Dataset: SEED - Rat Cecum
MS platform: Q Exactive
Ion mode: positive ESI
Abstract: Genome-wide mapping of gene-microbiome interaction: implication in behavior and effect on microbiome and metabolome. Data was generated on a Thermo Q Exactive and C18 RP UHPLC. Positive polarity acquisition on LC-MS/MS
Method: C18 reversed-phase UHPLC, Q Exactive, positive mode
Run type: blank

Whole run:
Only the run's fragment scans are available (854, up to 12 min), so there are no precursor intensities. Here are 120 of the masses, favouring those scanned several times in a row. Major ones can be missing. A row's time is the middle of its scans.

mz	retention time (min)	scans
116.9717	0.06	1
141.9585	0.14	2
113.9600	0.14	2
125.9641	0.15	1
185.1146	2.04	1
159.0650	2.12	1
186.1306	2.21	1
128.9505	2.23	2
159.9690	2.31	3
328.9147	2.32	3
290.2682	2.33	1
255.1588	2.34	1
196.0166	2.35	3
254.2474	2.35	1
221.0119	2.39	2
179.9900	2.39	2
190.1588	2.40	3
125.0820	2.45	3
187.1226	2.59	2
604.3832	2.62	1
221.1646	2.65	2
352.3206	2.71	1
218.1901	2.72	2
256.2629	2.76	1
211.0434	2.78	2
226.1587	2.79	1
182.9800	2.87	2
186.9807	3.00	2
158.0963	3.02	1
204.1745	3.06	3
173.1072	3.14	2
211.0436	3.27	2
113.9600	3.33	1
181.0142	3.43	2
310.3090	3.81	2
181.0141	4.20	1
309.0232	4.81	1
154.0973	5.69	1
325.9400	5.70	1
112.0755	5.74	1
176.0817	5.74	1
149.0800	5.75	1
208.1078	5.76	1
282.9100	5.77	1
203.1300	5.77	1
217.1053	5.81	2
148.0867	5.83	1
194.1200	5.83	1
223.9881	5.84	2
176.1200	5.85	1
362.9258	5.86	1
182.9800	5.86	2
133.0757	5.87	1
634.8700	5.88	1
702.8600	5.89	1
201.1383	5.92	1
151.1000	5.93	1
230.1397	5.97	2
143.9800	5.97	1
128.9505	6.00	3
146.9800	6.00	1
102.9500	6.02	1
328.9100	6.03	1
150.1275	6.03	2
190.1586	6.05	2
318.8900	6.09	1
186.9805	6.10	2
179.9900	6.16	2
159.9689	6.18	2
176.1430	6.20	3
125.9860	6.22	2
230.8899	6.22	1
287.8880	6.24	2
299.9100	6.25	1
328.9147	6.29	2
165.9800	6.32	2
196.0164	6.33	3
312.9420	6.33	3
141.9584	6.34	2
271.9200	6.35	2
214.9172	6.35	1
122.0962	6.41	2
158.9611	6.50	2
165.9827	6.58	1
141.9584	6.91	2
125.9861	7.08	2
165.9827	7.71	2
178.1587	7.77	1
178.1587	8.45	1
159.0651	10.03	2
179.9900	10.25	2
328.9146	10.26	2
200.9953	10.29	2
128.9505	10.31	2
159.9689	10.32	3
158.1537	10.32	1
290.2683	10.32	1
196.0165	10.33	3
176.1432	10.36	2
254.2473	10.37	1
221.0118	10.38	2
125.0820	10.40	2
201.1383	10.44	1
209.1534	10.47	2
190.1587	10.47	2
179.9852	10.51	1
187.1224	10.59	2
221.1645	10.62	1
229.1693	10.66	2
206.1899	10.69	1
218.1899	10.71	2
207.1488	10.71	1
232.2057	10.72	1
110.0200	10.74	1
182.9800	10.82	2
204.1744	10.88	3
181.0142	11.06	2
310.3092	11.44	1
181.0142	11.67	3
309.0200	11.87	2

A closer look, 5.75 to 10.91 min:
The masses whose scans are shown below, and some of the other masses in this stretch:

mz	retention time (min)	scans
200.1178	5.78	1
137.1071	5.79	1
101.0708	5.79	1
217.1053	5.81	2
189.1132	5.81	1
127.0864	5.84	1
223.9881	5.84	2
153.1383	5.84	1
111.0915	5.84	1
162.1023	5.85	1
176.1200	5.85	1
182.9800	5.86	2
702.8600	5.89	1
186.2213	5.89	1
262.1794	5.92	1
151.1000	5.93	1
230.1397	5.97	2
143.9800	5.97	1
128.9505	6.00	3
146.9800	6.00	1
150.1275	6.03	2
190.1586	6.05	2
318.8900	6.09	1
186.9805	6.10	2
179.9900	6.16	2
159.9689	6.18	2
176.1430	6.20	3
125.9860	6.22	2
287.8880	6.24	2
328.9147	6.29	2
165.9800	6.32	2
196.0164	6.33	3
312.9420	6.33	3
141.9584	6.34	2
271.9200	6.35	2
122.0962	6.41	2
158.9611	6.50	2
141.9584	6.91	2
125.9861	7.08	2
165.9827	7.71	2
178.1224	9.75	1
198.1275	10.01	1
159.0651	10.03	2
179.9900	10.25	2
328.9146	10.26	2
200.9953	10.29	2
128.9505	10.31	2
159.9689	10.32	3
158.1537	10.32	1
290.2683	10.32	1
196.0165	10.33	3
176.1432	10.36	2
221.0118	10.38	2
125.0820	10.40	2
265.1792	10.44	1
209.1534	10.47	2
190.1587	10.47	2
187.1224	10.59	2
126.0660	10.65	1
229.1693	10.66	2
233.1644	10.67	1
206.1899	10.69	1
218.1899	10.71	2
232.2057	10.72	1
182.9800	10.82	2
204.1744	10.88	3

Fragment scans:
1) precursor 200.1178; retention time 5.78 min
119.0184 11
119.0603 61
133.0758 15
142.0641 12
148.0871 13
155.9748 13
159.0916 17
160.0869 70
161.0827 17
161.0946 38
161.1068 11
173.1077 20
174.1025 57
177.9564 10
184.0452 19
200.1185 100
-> Ion formula probably C12H14N3+.
Peak formulas, by exact mass: 200.1185: C12H14N3+ precursor; 174.1025: C10H12N3+ (loss of C2H2); 173.1077: C11H13N2+ (loss of HCN); 161.1068: C10H13N2+ (loss of C2HN); 161.0946: C9H11N3+•; 160.0869: C9H10N3+ (loss of C3H4); 159.0916: C10H11N2+ (loss of C2H3N); 148.0871: C8H10N3+ (loss of C4H4); 142.0641: C10H8N+ (loss of C2H6N2); 133.0758: C8H9N2+ (loss of C4H5N); 119.0603: C7H7N2+ (loss of C5H7N)

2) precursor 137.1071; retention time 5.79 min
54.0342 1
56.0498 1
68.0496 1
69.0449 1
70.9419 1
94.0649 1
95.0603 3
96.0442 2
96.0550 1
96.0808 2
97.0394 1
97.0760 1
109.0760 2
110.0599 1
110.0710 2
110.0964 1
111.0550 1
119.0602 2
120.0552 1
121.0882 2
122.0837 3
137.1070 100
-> Composition C8H13N2+; not identified further.
Peak formulas, by exact mass: 137.1070: C8H13N2+ precursor; 122.0837: C7H10N2+•; 121.0882: C8H11N+•; 110.0964: C7H12N+ (loss of HCN); 109.0760: C6H9N2+ (loss of C2H4); 97.0760: C5H9N2+ (loss of C3H4); 96.0808: C6H10N+ (loss of C2H3N); 95.0603: C5H7N2+ (loss of C3H6); 94.0649: C6H8N+ (loss of C2H5N); 69.0449: C3H5N2+ (loss of C5H8); 68.0496: C4H6N+ (loss of C4H7N); 56.0498: C3H6N+ (loss of C5H7N); 54.0342: C3H4N+ (loss of C5H9N)

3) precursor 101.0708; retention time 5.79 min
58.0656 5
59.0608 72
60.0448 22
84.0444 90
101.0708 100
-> Ion C4H9N2O+, likely [M+H]+ of C4H8N2O; structure open. Likely class: Carboxylic acids and derivatives.
Peak formulas, by exact mass: 101.0708: C4H9N2O+ precursor; 84.0444: C4H6NO+ (loss of NH3); 60.0448: C2H6NO+ (loss of C2H3N); 59.0608: C2H7N2+ (loss of C2H2O); 58.0656: C3H8N+ (loss of HNCO)

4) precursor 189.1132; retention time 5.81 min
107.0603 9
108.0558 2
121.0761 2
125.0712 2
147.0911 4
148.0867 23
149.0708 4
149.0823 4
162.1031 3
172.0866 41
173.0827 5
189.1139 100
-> Composition C10H13N4+; not identified further.
Peak formulas, by exact mass: 189.1139: C10H13N4+ precursor; 173.0827: C9H9N4+ (loss of CH4); 172.0866: C10H10N3+ (loss of NH3); 162.1031: C9H12N3+ (loss of HCN); 149.0823: C7H9N4+ (loss of C3H4); 148.0867: C8H10N3+ (loss of C2H3N); 147.0911: C9H11N2+ (loss of CH2N2); 121.0761: C7H9N2+ (loss of C3H4N2); 108.0558: C5H6N3+ (loss of C5H7N); 107.0603: C6H7N2+ (loss of C4H6N2)

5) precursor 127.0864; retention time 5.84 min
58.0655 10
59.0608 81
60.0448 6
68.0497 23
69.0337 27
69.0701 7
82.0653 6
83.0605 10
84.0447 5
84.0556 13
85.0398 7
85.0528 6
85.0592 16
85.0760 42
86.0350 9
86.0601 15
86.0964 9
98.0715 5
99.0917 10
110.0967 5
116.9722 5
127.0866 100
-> Ion C6H11N2O+, likely [M+H]+ of C6H10N2O; structure open.
Peak formulas, by exact mass: 127.0866: C6H11N2O+ precursor; 99.0917: C5H11N2+ (loss of CO); 86.0601: C4H8NO+ (loss of C2H3N); 85.0760: C4H9N2+ (loss of C2H2O); 85.0398: C3H5N2O+ (loss of C3H6); 84.0447: C4H6NO+ (loss of C2H5N); 83.0605: C4H7N2+ (loss of C2H4O); 82.0653: C5H8N+ (loss of CH3NO); 69.0701: C5H9+ (loss of CH2N2O); 69.0337: C4H5O+ (loss of C2H6N2); 68.0497: C4H6N+ (loss of C2H5NO); 60.0448: C2H6NO+ (loss of C4H5N); 59.0608: C2H7N2+ (loss of C4H4O); 58.0655: C3H8N+ (loss of C3H3NO)
Ranked candidates for C6H10N2O [M+H]+: 2,4-dimethyl-4,5-dihydro-1H-pyrimidin-6-one, CC1=NC(C)CC(=O)N1 (0.45); 2-methyl-1,4,5,6-tetrahydro-1,3-diazepin-7-one, CC1=NCCCC(=O)N1 (0.06); not listed (0.49)

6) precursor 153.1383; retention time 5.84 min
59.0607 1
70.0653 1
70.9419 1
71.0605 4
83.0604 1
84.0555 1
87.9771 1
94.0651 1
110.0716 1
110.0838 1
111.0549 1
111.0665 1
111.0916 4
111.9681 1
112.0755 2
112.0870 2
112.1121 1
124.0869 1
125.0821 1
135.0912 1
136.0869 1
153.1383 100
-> Composition C9H17N2+; not identified further.
Peak formulas, by exact mass: 153.1383: C9H17N2+ precursor; 112.1121: C7H14N+ (loss of C2H3N); 111.0916: C6H11N2+ (loss of C3H6); 94.0651: C6H8N+ (loss of C3H9N); 83.0604: C4H7N2+ (loss of C5H10); 71.0605: C3H7N2+ (loss of C6H10); 70.0653: C4H8N+ (loss of C5H9N); 59.0607: C2H7N2+ (loss of C7H10)

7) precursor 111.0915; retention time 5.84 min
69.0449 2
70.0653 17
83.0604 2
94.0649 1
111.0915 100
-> Composition C6H11N2+; not identified further.
Peak formulas, by exact mass: 111.0915: C6H11N2+ precursor; 94.0649: C6H8N+ (loss of NH3); 83.0604: C4H7N2+ (loss of C2H4); 70.0653: C4H8N+ (loss of C2H3N); 69.0449: C3H5N2+ (loss of C3H6)

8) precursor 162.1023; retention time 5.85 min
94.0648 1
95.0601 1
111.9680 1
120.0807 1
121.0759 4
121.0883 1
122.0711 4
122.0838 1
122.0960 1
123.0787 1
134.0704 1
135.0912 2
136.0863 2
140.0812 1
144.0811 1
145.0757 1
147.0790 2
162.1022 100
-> Composition C9H12N3+; not identified further.
Peak formulas, by exact mass: 162.1022: C9H12N3+ precursor; 147.0790: C8H9N3+•; 145.0757: C9H9N2+ (loss of NH3); 136.0863: C7H10N3+ (loss of C2H2); 135.0912: C8H11N2+ (loss of HCN); 134.0704: C7H8N3+ (loss of C2H4); 123.0787: C6H9N3+•; 122.0960: C8H12N+ (loss of CN2); 122.0838: C7H10N2+•; 122.0711: C6H8N3+ (loss of C3H4); 121.0883: C8H11N+•; 121.0759: C7H9N2+ (loss of C2H3N); 120.0807: C8H10N+ (loss of CH2N2); 95.0601: C5H7N2+ (loss of C4H5N); 94.0648: C6H8N+ (loss of C3H4N2)

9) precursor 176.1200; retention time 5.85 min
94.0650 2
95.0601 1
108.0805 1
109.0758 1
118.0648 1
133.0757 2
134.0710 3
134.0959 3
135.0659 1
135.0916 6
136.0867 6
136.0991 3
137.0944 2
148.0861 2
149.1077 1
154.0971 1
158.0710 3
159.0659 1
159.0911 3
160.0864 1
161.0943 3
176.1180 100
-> Composition C10H14N3+; not identified further.
Peak formulas, by exact mass: 176.1180: C10H14N3+ precursor; 161.0943: C9H11N3+•; 160.0864: C9H10N3+ (loss of CH4); 159.0911: C10H11N2+ (loss of NH3); 149.1077: C9H13N2+ (loss of HCN); 148.0861: C8H10N3+ (loss of C2H4); 137.0944: C7H11N3+•; 136.0991: C8H12N2+•; 136.0867: C7H10N3+ (loss of C3H4); 135.0916: C8H11N2+ (loss of C2H3N); 134.0959: C9H12N+ (loss of CH2N2); 134.0710: C7H8N3+ (loss of C3H6); 133.0757: C8H9N2+ (loss of C2H5N); 118.0648: C8H8N+ (loss of C2H6N2); 109.0758: C6H9N2+ (loss of C4H5N); 108.0805: C7H10N+ (loss of C3H4N2); 95.0601: C5H7N2+ (loss of C5H7N); 94.0650: C6H8N+ (loss of C4H6N2)

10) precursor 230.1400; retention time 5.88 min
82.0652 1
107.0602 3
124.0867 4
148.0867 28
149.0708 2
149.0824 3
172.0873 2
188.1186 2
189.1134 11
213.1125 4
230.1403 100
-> Composition C12H16N5+; not identified further.
Peak formulas, by exact mass: 230.1403: C12H16N5+ precursor; 213.1125: C12H13N4+ (loss of NH3); 189.1134: C10H13N4+ (loss of C2H3N); 188.1186: C11H14N3+ (loss of CH2N2); 172.0873: C10H10N3+ (loss of C2H6N2); 149.0824: C7H9N4+ (loss of C5H7N); 148.0867: C8H10N3+ (loss of C4H6N2); 124.0867: C6H10N3+ (loss of C6H6N2); 107.0602: C6H7N2+ (loss of C6H9N3); 82.0652: C5H8N+ (loss of C7H8N4)

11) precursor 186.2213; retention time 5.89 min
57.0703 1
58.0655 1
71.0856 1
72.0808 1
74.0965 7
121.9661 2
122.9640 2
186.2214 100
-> Composition C12H28N+; not identified further. Likely class: Organonitrogen compounds.
Peak formulas, by exact mass: 186.2214: C12H28N+ precursor; 74.0965: C4H12N+ (loss of C8H16); 72.0808: C4H10N+ (loss of C8H18); 71.0856: C5H11+ (loss of C7H17N); 58.0655: C3H8N+ (loss of C9H20); 57.0703: C4H9+ (loss of C8H19N)

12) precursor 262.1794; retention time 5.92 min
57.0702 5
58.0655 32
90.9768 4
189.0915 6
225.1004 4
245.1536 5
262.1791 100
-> Composition C16H24NO2+; not identified further.
Peak formulas, by exact mass: 262.1791: C16H24NO2+ precursor; 245.1536: C16H21O2+ (loss of NH3); 189.0915: C12H13O2+ (loss of C4H11N); 58.0655: C3H8N+; 57.0702: C4H9+

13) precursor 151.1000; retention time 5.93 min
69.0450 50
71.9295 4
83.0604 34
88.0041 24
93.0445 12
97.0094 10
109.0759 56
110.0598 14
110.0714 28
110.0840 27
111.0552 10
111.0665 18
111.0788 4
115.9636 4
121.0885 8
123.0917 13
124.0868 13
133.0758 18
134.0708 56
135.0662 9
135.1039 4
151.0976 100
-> Composition C7H11N4+; not identified further.
Peak formulas, by exact mass: 151.0976: C7H11N4+ precursor; 135.0662: C6H7N4+ (loss of CH4); 134.0708: C7H8N3+ (loss of NH3); 124.0868: C6H10N3+ (loss of HCN); 111.0665: C4H7N4+ (loss of C3H4); 110.0714: C5H8N3+ (loss of C2H3N); 109.0759: C6H9N2+ (loss of CH2N2); 93.0445: C5H5N2+ (loss of C2H6N2); 83.0604: C4H7N2+ (loss of C3H4N2); 69.0450: C3H5N2+ (loss of C4H6N2)

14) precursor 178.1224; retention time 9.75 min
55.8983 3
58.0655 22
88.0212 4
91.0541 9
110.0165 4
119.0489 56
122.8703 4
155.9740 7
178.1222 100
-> Composition C11H16NO+; not identified further.
Peak formulas, by exact mass: 178.1222: C11H16NO+ precursor; 119.0489: C8H7O+ (loss of C3H9N); 91.0541: C7H7+ (loss of C4H9NO); 58.0655: C3H8N+ (loss of C8H8O)
Ranked candidates for C11H16NO [M]+: (3-formylphenyl)methyl-trimethylazanium, C[N+](C)(C)Cc1cccc(C=O)c1 (0.17); (2-formylphenyl)methyl-trimethylazanium, C[N+](C)(C)Cc1ccccc1C=O (0.17); trimethyl(phenacyl)azanium, C[N+](C)(C)CC(=O)c1ccccc1 (0.16); (4-formylphenyl)methyl-trimethylazanium, C[N+](C)(C)Cc1ccc(C=O)cc1 (0.04); not listed (0.46)

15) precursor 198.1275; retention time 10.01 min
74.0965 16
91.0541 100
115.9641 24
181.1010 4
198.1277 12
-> Composition C14H16N+; not identified further. Likely class: Benzene and substituted derivatives.
Peak formulas, by exact mass: 198.1277: C14H16N+ precursor; 181.1010: C14H13+ (loss of NH3); 91.0541: C7H7+ (loss of C7H9N)

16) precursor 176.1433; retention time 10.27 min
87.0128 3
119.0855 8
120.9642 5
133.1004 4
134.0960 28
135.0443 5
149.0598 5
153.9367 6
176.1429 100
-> Composition C12H18N+; not identified further.
Peak formulas, by exact mass: 176.1429: C12H18N+ precursor; 134.0960: C9H12N+ (loss of C3H6); 133.1004: C10H13+ (loss of C2H5N); 119.0855: C9H11+ (loss of C3H7N)

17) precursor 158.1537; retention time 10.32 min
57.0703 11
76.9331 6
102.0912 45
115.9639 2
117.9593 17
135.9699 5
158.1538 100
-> Ion C9H20NO+, likely [M+H]+ of C9H19NO; structure open.
Peak formulas, by exact mass: 158.1538: C9H20NO+ precursor; 102.0912: C5H12NO+ (loss of C4H8); 57.0703: C4H9+ (loss of C5H11NO)

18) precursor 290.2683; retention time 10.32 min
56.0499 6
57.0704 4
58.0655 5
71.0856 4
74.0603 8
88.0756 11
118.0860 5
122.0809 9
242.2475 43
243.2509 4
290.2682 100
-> Composition C16H36NO3+; not identified further. Likely class: Organonitrogen compounds.
Peak formulas, by exact mass: 290.2682: C16H36NO3+ precursor; 242.2475: C15H32NO+ (loss of CH4O2); 122.0809: C4H12NO3+ (loss of C12H24); 118.0860: C5H12NO2+ (loss of C11H24O); 88.0756: C4H10NO+; 74.0603: C3H8NO+; 71.0856: C5H11+; 58.0655: C3H8N+; 57.0704: C4H9+; 56.0499: C3H6N+

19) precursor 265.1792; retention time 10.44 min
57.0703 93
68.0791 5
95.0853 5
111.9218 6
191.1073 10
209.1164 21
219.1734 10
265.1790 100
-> Composition C16H25O3+; not identified further.
Peak formulas, by exact mass: 265.1790: C16H25O3+ precursor; 219.1734: C15H23O+ (loss of CH2O2); 209.1164: C12H17O3+ (loss of C4H8); 191.1073: C12H15O2+ (loss of C4H10O); 95.0853: C7H11+ (loss of C9H14O3); 57.0703: C4H9+

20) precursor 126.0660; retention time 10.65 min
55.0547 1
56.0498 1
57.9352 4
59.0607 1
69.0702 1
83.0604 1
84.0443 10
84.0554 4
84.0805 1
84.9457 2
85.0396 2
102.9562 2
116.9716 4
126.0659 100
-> Ion C5H8N3O+, likely [M+H]+ of C5H7N3O; structure open.
Peak formulas, by exact mass: 126.0659: C5H8N3O+ precursor; 85.0396: C3H5N2O+ (loss of C2H3N); 84.0554: C3H6N3+ (loss of C2H2O); 84.0443: C4H6NO+ (loss of CH2N2); 83.0604: C4H7N2+ (loss of HNCO); 59.0607: C2H7N2+ (loss of C3HNO); 56.0498: C3H6N+ (loss of C2H2N2O); 55.0547: C4H7+ (loss of CHN3O)
Ranked candidates for C5H7N3O [M+H]+: 2-amino-4-hydroxy-6-methylpyrimidine, Cc1cc(O)nc(N)n1 (0.30); not listed (0.70)

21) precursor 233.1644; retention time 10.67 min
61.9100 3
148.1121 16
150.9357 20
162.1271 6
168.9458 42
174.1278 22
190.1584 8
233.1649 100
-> Composition C14H21N2O+; not identified further. A better scan would help confirm this.

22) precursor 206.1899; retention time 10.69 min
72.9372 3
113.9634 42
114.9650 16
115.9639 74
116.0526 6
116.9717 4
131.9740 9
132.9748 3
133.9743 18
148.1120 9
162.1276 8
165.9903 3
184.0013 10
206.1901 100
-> Formula: undetermined. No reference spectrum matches.

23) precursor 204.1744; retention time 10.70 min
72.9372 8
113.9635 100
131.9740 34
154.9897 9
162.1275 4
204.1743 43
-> Ion formula probably C14H22N+. The call may need more than this one scan. Some main peaks are unassigned, so the spectrum may be mixed.

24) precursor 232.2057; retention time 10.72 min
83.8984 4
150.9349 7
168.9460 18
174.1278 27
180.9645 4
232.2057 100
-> Ion formula probably C16H26N+.

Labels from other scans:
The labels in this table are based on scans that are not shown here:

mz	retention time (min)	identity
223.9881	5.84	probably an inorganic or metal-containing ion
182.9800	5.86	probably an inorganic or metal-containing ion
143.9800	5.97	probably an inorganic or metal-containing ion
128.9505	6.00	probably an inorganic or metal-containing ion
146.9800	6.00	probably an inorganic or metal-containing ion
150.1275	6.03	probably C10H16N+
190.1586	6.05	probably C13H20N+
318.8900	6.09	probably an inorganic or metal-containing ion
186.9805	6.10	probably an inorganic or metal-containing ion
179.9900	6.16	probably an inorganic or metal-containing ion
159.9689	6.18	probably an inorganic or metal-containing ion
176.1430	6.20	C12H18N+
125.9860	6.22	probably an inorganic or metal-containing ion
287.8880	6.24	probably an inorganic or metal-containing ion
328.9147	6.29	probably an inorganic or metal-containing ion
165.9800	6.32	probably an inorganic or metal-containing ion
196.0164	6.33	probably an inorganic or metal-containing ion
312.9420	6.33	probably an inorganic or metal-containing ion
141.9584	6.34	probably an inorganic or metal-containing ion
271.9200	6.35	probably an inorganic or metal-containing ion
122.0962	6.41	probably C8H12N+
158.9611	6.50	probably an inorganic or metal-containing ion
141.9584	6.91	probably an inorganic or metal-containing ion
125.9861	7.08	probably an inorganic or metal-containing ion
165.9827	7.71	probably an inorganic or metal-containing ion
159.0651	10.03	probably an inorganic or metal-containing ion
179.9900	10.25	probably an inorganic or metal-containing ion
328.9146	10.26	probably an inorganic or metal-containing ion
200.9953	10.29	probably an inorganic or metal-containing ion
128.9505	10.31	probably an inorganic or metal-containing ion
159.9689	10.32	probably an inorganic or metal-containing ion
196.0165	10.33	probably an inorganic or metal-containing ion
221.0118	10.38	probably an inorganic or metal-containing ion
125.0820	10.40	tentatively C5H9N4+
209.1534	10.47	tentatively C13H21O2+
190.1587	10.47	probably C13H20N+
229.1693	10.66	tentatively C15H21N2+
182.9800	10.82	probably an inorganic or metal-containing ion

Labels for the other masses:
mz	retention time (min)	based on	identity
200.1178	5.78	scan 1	tentatively C12H14N3+
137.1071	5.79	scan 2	C8H13N2+
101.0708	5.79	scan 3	probably C4H8N2O [M+H]+
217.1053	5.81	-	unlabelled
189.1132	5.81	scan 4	C10H13N4+
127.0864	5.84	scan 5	probably C6H10N2O [M+H]+
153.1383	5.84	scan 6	C9H17N2+
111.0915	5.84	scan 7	C6H11N2+
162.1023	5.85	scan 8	C9H12N3+
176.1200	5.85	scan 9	C10H14N3+
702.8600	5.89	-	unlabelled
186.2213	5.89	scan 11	C12H28N+
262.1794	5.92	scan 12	C16H24NO2+
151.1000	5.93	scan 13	C7H11N4+
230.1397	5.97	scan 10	C12H16N5+
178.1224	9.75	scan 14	C11H16NO+
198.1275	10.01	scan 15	C14H16N+
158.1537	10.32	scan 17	probably C9H19NO [M+H]+
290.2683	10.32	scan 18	C16H36NO3+
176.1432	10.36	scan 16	C12H18N+
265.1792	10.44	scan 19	C16H25O3+
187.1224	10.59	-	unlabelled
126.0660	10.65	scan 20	probably C5H7N3O [M+H]+
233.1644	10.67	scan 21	probably C14H21N2O+
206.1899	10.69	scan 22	unlabelled
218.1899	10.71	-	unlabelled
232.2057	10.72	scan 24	tentatively C16H26N+
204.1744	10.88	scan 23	tentatively C14H22N+ (the spectrum may be mixed)